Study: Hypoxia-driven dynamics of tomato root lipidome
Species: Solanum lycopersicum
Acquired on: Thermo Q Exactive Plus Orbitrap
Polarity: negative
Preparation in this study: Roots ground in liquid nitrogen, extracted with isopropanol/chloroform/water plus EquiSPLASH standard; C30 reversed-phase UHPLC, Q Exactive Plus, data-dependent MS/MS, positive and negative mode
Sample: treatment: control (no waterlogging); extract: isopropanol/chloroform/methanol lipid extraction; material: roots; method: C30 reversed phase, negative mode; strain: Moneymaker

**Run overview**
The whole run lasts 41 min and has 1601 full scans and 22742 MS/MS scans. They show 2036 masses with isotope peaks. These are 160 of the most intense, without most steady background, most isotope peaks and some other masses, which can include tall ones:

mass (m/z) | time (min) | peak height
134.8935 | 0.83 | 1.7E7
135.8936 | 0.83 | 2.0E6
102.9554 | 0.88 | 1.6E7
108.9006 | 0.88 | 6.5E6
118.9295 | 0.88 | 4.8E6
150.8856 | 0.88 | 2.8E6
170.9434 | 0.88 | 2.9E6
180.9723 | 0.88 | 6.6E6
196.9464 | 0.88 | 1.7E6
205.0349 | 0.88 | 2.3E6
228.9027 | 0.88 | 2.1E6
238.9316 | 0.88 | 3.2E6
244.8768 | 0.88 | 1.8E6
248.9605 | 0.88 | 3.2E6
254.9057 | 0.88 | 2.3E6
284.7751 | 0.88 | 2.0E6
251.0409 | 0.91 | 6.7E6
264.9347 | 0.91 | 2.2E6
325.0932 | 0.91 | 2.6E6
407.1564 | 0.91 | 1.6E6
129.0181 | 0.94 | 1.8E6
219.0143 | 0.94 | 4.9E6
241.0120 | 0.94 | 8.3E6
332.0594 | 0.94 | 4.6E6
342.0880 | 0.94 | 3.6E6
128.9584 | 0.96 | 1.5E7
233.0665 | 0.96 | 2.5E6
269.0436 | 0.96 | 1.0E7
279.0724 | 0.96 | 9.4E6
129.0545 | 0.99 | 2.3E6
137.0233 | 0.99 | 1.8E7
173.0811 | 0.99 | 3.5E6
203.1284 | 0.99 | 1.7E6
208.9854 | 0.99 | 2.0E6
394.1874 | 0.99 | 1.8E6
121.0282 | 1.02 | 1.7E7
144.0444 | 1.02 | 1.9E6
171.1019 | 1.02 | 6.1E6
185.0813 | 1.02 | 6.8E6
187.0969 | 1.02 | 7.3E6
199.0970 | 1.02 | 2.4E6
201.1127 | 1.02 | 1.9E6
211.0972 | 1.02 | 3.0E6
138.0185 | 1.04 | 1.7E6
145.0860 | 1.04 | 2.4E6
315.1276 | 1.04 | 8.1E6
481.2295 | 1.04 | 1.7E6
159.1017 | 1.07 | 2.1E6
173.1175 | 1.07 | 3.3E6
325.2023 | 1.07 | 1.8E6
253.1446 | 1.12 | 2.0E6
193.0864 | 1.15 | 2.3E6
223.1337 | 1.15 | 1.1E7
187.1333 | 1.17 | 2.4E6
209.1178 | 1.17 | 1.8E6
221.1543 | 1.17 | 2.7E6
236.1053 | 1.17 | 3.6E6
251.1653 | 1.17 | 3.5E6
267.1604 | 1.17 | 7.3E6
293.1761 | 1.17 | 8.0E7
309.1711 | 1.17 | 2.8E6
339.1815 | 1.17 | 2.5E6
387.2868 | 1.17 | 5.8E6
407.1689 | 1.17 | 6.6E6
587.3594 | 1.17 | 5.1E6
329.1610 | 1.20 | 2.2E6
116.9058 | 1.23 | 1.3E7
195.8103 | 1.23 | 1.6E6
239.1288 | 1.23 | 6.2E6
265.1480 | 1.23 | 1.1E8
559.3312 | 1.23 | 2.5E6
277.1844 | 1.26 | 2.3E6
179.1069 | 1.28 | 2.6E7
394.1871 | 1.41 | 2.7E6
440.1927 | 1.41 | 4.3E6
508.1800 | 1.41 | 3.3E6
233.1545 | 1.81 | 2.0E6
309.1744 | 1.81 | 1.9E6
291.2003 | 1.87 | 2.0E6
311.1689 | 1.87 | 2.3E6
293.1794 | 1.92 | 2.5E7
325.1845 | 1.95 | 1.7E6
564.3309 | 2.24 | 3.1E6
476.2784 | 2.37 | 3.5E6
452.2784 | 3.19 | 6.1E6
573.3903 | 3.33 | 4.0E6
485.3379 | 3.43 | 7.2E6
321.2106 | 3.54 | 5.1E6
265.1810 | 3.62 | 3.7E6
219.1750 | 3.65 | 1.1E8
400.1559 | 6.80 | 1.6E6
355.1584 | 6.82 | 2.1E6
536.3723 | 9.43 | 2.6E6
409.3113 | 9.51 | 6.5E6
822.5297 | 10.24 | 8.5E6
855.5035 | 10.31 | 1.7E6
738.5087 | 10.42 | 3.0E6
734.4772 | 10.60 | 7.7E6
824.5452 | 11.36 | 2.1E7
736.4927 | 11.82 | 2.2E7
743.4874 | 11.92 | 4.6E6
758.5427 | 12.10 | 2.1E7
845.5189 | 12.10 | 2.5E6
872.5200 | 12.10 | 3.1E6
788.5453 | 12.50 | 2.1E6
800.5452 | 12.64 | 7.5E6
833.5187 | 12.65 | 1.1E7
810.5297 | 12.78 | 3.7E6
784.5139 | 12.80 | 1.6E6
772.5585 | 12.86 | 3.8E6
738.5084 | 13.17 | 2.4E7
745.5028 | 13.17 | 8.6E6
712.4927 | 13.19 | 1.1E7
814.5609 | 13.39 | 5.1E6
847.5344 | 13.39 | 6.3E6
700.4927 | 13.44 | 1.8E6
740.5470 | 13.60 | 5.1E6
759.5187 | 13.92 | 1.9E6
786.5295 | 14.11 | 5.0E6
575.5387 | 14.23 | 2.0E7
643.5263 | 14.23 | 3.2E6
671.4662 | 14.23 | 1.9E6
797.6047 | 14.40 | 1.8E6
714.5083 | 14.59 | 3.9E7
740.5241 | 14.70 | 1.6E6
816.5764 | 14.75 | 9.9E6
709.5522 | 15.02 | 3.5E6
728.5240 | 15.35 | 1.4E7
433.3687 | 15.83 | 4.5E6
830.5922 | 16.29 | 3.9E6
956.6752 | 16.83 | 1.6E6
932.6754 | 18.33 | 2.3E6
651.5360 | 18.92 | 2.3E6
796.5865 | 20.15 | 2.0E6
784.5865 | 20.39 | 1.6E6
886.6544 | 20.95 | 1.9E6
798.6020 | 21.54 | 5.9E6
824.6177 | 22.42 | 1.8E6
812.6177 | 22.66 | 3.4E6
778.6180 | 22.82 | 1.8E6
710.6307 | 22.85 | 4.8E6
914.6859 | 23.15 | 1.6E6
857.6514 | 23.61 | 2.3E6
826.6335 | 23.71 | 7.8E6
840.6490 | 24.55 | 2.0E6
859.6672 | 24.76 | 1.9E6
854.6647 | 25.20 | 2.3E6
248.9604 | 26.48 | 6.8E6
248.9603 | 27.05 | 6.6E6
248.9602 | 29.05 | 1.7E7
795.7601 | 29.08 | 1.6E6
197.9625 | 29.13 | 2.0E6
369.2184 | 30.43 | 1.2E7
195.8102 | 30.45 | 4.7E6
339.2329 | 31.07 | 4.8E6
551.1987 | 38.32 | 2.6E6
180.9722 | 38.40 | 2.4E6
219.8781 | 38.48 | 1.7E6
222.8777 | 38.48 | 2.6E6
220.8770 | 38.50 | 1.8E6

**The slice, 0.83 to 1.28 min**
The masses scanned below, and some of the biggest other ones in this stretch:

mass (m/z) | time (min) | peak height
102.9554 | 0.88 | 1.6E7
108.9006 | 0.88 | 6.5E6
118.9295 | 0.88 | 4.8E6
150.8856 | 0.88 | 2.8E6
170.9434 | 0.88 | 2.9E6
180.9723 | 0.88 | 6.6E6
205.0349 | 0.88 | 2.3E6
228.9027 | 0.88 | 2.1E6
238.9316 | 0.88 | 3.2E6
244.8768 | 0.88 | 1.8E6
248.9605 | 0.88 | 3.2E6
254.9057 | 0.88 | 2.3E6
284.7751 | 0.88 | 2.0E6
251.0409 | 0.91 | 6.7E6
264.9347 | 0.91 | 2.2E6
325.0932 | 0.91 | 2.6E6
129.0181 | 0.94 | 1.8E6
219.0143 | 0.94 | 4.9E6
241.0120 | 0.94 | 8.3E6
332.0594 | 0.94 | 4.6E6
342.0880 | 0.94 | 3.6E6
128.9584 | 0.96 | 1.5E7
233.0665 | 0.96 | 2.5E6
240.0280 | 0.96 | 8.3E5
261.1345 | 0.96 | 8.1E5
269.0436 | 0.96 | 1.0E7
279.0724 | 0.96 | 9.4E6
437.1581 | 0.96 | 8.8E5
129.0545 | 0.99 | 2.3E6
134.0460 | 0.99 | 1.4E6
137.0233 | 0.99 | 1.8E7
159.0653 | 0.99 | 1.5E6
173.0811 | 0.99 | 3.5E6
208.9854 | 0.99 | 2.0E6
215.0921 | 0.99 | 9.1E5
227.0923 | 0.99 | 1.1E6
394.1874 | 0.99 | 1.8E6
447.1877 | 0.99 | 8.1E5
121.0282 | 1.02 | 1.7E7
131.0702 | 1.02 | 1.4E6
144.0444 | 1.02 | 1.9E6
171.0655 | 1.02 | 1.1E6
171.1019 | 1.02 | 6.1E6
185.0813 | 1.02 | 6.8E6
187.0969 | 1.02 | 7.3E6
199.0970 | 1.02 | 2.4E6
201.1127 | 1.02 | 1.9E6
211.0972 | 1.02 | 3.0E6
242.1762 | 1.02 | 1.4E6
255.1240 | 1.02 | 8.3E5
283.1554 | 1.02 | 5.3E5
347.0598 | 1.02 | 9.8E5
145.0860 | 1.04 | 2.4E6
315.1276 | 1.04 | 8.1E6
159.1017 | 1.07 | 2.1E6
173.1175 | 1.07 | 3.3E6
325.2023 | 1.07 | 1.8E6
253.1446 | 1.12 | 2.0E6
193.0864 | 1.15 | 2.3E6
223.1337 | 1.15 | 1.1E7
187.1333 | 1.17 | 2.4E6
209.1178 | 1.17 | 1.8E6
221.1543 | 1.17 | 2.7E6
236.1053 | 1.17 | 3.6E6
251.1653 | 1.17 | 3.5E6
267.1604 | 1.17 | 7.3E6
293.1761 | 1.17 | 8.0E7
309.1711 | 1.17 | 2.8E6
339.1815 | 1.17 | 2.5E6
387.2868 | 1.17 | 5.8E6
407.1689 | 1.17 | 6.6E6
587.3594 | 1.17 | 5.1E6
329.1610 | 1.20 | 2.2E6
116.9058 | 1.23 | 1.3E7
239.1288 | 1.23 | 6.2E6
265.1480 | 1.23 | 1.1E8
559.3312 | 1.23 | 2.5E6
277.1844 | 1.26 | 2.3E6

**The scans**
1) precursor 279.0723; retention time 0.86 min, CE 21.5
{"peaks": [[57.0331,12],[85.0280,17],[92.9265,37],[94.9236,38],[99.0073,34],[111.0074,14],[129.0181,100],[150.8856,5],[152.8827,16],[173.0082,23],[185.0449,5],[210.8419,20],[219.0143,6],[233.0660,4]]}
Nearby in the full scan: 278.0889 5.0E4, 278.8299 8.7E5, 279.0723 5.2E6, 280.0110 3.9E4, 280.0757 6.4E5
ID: Ion formula probably C10H15O9-.

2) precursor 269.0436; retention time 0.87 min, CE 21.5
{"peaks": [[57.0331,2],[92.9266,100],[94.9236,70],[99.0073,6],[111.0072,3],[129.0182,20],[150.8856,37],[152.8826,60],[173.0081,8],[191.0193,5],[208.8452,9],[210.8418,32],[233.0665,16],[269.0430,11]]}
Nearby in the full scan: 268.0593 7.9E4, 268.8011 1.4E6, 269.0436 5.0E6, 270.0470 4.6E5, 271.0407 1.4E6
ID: Elutes with scan 1, and the two masses fit one molecule, C9H14O7, as [M+HCOO]- there and [M+Cl]- here. That would make the ion C9H14ClO7-.

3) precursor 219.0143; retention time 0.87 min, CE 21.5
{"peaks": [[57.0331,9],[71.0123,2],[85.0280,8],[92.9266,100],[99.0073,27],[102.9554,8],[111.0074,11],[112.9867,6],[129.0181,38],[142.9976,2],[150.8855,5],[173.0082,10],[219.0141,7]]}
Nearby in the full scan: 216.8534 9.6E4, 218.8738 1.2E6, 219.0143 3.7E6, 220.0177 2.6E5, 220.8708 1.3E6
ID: Ion formula probably C7H7O8-. This ion alone may not settle the call. Some main peaks are unassigned, so the spectrum may be mixed.

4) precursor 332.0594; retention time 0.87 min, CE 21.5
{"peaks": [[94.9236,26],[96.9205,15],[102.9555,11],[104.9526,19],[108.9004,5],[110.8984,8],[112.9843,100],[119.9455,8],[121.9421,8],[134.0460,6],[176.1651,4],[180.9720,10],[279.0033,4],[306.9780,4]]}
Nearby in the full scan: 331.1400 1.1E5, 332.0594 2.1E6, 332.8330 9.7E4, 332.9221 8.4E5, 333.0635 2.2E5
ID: Likely inorganic or metal-containing ion.

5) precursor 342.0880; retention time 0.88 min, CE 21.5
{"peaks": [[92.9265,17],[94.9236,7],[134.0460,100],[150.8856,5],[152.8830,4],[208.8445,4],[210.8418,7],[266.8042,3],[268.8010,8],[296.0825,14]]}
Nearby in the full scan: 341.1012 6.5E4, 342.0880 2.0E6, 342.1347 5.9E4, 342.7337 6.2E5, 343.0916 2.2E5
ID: Precursor loses CH2O2 to 296.0825. Composition C12H16N5O5S-; not identified further. This scan alone may not settle the call.

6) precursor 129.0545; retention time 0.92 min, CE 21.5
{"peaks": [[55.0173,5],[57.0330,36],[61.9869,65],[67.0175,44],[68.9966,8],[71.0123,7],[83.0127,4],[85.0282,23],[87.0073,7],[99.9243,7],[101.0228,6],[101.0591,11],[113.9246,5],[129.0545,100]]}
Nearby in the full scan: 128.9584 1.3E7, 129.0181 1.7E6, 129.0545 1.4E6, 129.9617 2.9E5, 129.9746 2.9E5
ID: No formula scored well. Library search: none. The spectrum may be mixed.

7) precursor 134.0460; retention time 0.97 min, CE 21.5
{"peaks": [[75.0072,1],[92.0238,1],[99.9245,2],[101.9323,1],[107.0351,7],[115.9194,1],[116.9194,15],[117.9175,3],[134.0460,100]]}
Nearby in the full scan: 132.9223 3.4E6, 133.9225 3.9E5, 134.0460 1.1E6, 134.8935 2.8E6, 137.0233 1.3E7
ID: Appears at about the same time as scan 5, whose fragments include this mass, so it may be a piece broken off in the ion source. From this scan alone: Precursor loses HCN to 107.0351. Ion formula probably C4H8NO4-. This scan alone may not settle the call.

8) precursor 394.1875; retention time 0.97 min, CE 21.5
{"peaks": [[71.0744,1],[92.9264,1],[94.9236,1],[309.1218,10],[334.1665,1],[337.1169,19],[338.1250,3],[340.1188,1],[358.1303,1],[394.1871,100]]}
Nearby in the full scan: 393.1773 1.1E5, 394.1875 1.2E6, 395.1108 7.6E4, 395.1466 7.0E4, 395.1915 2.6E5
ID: Formula only (level 4): ion C20H28NO7-; adduct uncertain.

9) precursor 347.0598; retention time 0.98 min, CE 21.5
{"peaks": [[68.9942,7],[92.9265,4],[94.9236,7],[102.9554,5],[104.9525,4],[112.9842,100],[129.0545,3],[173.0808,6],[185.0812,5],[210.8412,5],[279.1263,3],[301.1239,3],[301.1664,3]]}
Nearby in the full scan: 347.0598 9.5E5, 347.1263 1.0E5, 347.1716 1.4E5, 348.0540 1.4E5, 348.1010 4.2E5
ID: Appears at about the same time as scan 1, and the two masses fit one molecule, C9H14O7, as [M+HCOO]- there and [M+HCOO+HCOONa]- here. Going by this scan only: Ion formula probably C11H14F3O9-. This ion alone may not settle the call.

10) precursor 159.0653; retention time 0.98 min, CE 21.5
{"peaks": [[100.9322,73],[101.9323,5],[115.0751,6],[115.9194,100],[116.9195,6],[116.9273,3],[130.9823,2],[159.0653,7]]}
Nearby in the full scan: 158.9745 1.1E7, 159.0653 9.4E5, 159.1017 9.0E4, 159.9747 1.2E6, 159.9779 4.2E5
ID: Likely inorganic or metal-containing ion. The spectrum may be mixed.

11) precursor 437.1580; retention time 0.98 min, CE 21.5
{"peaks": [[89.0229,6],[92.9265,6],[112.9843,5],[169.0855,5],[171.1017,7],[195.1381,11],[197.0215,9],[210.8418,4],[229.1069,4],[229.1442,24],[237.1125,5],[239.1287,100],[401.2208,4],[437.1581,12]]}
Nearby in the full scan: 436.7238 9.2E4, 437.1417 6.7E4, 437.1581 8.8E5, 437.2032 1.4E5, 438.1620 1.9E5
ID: No formula scored well. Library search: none.

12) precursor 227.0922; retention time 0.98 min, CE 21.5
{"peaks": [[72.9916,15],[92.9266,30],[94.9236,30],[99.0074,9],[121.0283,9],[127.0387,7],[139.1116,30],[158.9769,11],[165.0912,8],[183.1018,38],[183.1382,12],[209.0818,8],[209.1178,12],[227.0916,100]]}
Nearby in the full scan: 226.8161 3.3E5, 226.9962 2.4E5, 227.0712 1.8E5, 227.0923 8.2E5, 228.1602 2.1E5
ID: Precursor loses CO2 to 183.1018. Ion formula probably C11H15O5-. This spectrum alone may not be enough to confirm it. The spectrum may be mixed.

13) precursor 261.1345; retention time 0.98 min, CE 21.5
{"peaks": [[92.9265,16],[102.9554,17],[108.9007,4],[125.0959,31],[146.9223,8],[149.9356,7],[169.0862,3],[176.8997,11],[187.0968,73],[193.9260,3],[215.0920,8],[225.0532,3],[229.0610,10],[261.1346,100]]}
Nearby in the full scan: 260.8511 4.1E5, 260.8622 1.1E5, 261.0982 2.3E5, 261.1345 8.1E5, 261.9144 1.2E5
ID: Composition C12H21O6-; not identified further. This scan alone may not settle the call. The spectrum may be mixed.

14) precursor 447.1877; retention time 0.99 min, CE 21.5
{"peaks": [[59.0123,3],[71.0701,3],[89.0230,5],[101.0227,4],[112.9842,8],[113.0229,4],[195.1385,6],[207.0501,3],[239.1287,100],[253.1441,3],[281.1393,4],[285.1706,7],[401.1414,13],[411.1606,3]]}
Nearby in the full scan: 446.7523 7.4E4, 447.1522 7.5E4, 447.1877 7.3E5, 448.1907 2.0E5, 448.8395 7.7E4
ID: Composition C20H31O11-; not identified further.

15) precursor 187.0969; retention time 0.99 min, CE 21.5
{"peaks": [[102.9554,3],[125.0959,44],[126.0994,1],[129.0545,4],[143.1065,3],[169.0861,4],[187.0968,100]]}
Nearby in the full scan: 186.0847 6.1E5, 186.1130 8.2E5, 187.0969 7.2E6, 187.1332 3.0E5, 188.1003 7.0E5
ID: C9H15O4-; most likely C9H16O4 as [M-H]-. No structure assigned.

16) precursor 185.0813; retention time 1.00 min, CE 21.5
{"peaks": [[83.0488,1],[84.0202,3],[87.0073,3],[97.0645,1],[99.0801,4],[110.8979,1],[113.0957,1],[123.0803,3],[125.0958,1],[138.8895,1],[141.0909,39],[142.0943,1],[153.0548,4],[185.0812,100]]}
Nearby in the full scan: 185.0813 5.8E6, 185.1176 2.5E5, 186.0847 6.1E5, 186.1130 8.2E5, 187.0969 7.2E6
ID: Precursor loses CO2 to 141.0909. C9H13O4-; most likely C9H14O4 as [M-H]-. No structure assigned.

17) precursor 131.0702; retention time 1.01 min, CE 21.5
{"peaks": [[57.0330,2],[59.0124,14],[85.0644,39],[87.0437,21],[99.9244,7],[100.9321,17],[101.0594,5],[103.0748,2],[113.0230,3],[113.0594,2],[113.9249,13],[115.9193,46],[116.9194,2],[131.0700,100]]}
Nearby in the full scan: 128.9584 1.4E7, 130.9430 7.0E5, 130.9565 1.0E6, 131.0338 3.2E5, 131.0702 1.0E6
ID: Precursor loses CH2O2 to 85.0644. No formula scored well. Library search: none. The spectrum may be mixed.

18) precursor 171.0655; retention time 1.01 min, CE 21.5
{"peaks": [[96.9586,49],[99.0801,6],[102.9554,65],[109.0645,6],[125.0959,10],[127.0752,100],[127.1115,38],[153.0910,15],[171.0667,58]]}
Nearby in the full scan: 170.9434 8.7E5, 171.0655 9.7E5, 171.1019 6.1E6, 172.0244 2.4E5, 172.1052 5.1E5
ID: Precursor loses CO2 to 127.0752. Ion formula probably C8H11O4-. The spectrum may be mixed.

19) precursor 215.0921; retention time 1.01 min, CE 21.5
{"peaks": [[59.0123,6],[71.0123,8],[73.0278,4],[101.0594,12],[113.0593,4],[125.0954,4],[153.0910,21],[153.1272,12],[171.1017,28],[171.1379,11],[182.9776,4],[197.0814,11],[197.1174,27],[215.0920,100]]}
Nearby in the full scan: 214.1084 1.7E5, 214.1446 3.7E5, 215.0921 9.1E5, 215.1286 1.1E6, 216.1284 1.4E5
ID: Precursor loses H2O to 197.0814, CO2 to 171.1017. Ion formula probably C10H15O5-. The spectrum may be mixed.

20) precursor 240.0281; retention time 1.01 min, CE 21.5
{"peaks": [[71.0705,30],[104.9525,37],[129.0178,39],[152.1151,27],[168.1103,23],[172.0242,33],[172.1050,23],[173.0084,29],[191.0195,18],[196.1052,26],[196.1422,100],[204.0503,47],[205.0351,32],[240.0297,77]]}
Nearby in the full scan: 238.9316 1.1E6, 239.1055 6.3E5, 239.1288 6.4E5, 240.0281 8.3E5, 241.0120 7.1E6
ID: Precursor loses HCl to 204.0503. No formula scored well. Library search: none.

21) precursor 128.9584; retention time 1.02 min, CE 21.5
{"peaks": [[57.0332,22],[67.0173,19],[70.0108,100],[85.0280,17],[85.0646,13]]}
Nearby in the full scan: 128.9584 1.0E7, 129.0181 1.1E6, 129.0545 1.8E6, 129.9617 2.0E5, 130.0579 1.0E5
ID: Likely inorganic or metal-containing ion. This scan alone may not settle the call.

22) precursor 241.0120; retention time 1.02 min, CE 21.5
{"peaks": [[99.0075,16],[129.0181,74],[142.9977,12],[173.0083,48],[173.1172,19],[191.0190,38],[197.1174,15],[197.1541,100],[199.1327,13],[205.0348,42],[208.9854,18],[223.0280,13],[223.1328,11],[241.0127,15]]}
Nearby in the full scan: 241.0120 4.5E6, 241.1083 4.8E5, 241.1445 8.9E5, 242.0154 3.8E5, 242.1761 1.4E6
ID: Precursor loses CH4O to 208.9854, HCl to 205.0348. No formula scored well. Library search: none.

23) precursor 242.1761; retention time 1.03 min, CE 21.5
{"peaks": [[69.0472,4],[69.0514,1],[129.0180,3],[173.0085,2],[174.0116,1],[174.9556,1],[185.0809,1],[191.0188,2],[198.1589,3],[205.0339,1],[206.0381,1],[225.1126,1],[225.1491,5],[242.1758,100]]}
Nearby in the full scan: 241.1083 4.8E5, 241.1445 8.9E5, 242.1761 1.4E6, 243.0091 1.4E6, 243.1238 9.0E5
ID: Precursor loses NH3 to 225.1491. Ion formula probably C13H24NO3-. This scan alone may not settle the call.

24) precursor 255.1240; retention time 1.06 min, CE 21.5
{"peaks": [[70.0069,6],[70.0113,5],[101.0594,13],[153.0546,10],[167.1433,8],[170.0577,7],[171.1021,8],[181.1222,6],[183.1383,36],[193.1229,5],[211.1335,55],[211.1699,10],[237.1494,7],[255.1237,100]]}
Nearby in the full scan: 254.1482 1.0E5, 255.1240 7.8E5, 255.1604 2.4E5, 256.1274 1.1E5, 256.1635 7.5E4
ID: Composition C13H19O5-; not identified further.

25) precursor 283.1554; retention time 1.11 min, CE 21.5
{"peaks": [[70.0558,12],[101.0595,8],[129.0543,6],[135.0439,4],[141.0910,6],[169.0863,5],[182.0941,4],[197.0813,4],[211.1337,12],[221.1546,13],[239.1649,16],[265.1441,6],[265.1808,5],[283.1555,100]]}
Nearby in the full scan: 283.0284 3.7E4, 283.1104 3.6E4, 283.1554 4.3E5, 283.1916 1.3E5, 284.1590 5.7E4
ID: Composition C15H23O5-; not identified further.

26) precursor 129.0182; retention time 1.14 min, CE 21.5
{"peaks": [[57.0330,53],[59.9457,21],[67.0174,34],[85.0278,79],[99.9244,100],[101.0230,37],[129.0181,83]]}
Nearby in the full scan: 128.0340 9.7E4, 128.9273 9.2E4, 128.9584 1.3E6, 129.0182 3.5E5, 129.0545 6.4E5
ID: Likely inorganic or metal-containing ion. This scan alone may not settle the call. The spectrum may be mixed.

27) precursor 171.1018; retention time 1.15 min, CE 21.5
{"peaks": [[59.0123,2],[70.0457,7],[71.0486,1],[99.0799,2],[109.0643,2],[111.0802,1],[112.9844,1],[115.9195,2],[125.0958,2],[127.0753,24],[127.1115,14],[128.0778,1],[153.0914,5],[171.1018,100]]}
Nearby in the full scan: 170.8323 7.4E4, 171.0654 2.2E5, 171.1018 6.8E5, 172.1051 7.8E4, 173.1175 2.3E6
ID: Precursor loses H2O to 153.0914, CO2 to 127.1115. No formula scored well. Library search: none.

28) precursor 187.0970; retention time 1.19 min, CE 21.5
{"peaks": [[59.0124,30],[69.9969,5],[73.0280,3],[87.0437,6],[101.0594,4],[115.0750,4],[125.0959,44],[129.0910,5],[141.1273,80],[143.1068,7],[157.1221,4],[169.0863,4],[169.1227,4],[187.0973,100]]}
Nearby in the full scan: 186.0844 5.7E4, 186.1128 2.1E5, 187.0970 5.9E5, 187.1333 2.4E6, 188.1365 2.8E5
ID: Ion formula probably C9H15O4-. The spectrum may be mixed.

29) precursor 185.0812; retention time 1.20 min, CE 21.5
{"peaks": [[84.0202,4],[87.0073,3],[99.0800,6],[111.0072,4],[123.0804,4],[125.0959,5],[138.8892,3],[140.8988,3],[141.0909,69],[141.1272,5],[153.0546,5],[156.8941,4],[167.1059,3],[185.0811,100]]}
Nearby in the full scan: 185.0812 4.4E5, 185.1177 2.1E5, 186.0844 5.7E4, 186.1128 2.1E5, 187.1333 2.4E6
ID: Precursor loses CO2 to 141.0909. C9H13O4-; most likely C9H14O4 as [M-H]-. No structure assigned.

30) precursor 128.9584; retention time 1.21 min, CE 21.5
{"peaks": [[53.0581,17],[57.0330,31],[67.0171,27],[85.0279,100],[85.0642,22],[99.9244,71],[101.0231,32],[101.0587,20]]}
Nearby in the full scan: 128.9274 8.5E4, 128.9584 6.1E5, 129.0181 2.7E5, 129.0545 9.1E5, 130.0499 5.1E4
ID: Likely inorganic or metal-containing ion. This scan alone may not settle the call. The spectrum may be mixed.

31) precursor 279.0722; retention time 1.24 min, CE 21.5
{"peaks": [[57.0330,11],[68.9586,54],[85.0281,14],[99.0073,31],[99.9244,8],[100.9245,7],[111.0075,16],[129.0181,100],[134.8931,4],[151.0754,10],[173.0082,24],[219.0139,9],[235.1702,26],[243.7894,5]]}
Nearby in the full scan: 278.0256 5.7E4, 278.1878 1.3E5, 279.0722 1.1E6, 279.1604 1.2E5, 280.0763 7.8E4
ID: Composition C10H15O9-; not identified further.

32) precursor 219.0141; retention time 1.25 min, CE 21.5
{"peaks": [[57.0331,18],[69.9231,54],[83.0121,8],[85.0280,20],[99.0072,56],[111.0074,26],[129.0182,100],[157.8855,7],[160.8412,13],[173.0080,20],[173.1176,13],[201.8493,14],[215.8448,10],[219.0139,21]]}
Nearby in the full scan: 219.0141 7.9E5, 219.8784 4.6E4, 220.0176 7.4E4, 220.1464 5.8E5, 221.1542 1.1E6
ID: Precursor loses CH2O2 to 173.0080. Ion formula probably C7H7O8-.

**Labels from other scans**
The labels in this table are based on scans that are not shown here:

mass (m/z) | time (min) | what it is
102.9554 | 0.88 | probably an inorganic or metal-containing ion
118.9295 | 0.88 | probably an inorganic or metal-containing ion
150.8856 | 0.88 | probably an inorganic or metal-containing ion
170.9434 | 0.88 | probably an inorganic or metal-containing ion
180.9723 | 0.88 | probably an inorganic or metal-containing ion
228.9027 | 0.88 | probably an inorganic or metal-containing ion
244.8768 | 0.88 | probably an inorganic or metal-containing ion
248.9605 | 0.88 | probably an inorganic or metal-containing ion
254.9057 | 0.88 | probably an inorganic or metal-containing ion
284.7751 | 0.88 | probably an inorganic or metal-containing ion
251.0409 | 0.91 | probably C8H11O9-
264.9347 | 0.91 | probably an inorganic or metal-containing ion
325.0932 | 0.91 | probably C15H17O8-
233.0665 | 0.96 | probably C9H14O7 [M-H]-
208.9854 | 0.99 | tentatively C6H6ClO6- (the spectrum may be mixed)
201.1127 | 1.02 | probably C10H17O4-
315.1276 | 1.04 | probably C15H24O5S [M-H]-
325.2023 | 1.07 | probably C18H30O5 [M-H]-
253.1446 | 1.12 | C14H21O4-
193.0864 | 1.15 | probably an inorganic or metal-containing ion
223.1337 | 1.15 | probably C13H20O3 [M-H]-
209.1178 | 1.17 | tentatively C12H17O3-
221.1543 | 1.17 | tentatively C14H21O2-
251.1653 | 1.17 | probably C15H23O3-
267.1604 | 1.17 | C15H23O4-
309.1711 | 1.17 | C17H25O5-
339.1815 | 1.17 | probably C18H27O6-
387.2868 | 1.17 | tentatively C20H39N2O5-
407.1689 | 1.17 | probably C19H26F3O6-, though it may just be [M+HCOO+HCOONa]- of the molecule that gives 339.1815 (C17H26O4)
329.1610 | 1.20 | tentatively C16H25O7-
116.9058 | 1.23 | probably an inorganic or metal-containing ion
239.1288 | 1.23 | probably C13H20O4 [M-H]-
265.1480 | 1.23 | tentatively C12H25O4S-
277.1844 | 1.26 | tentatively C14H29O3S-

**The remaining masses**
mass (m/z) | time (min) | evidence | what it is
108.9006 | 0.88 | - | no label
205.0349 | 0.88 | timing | probably [M-H]- of the molecule that gives 251.0409 (C7H10O7)
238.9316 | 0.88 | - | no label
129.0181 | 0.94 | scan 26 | probably an inorganic or metal-containing ion
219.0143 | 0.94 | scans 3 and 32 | tentatively C7H7O8- (the spectrum may be mixed)
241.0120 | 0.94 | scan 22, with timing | probably [M+Cl]- of the molecule that gives 251.0409 (C7H10O7)
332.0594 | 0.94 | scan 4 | probably an inorganic or metal-containing ion
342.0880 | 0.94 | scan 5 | probably C12H16N5O5S-
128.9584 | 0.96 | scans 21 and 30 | probably an inorganic or metal-containing ion
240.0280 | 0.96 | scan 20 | no label
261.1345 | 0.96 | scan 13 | probably C12H21O6- (the spectrum may be mixed)
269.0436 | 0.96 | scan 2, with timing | probably [M+Cl]- of the molecule that gives 233.0665 (C9H14O7)
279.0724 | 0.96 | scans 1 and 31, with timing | probably [M+HCOO]- of the molecule that gives 233.0665 (C9H14O7)
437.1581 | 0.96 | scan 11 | no label
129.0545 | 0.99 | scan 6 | no label
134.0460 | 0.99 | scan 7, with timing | C4H8NO4-, probably an in-source fragment of the molecule that gives 342.0880 (C12H16N5O5S-)
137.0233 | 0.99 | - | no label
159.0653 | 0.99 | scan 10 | probably an inorganic or metal-containing ion
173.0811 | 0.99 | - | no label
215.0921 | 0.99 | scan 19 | tentatively C10H15O5- (the spectrum may be mixed)
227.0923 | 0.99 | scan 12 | tentatively C11H15O5- (the spectrum may be mixed)
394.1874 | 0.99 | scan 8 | C20H28NO7-
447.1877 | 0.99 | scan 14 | C20H31O11-
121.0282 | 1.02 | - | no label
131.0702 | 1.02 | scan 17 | no label
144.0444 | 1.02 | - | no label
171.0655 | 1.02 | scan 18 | tentatively C8H11O4- (the spectrum may be mixed)
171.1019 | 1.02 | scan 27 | no label
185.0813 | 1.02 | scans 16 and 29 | probably C9H14O4 [M-H]-
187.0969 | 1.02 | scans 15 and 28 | probably C9H16O4 [M-H]-
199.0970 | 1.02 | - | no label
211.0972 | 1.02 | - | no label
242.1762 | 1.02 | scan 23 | tentatively C13H24NO3-
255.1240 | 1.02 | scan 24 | C13H19O5-
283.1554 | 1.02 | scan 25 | C15H23O5-
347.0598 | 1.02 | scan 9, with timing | probably [M+CF3COO]- of the molecule that gives 233.0665 (C9H14O7)
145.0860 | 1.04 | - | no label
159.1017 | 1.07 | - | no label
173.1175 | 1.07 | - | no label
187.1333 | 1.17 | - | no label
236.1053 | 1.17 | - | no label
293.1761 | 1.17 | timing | probably [M-H]- of the molecule that gives 339.1815 (C17H26O4)
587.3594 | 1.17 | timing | probably [2M-H]- of the molecule that gives 339.1815 (C17H26O4)
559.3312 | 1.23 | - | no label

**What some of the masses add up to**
- At 0.91 min, 3 masses probably come from one molecule, C7H10O7: 251.0409 [M+HCOO]-, 205.0349 [M-H]- and 241.0120 [M+Cl]-.
- At 0.96 min, 4 masses probably come from one molecule, C9H14O7: 233.0665 [M-H]-, 279.0724 [M+HCOO]-, 269.0436 [M+Cl]- and 347.0598 [M+CF3COO]-.
- At 1.17 min, 3 masses probably come from one molecule, C17H26O4: 339.1815 [M+HCOO]-, 293.1761 [M-H]- and 587.3594 [2M-H]-.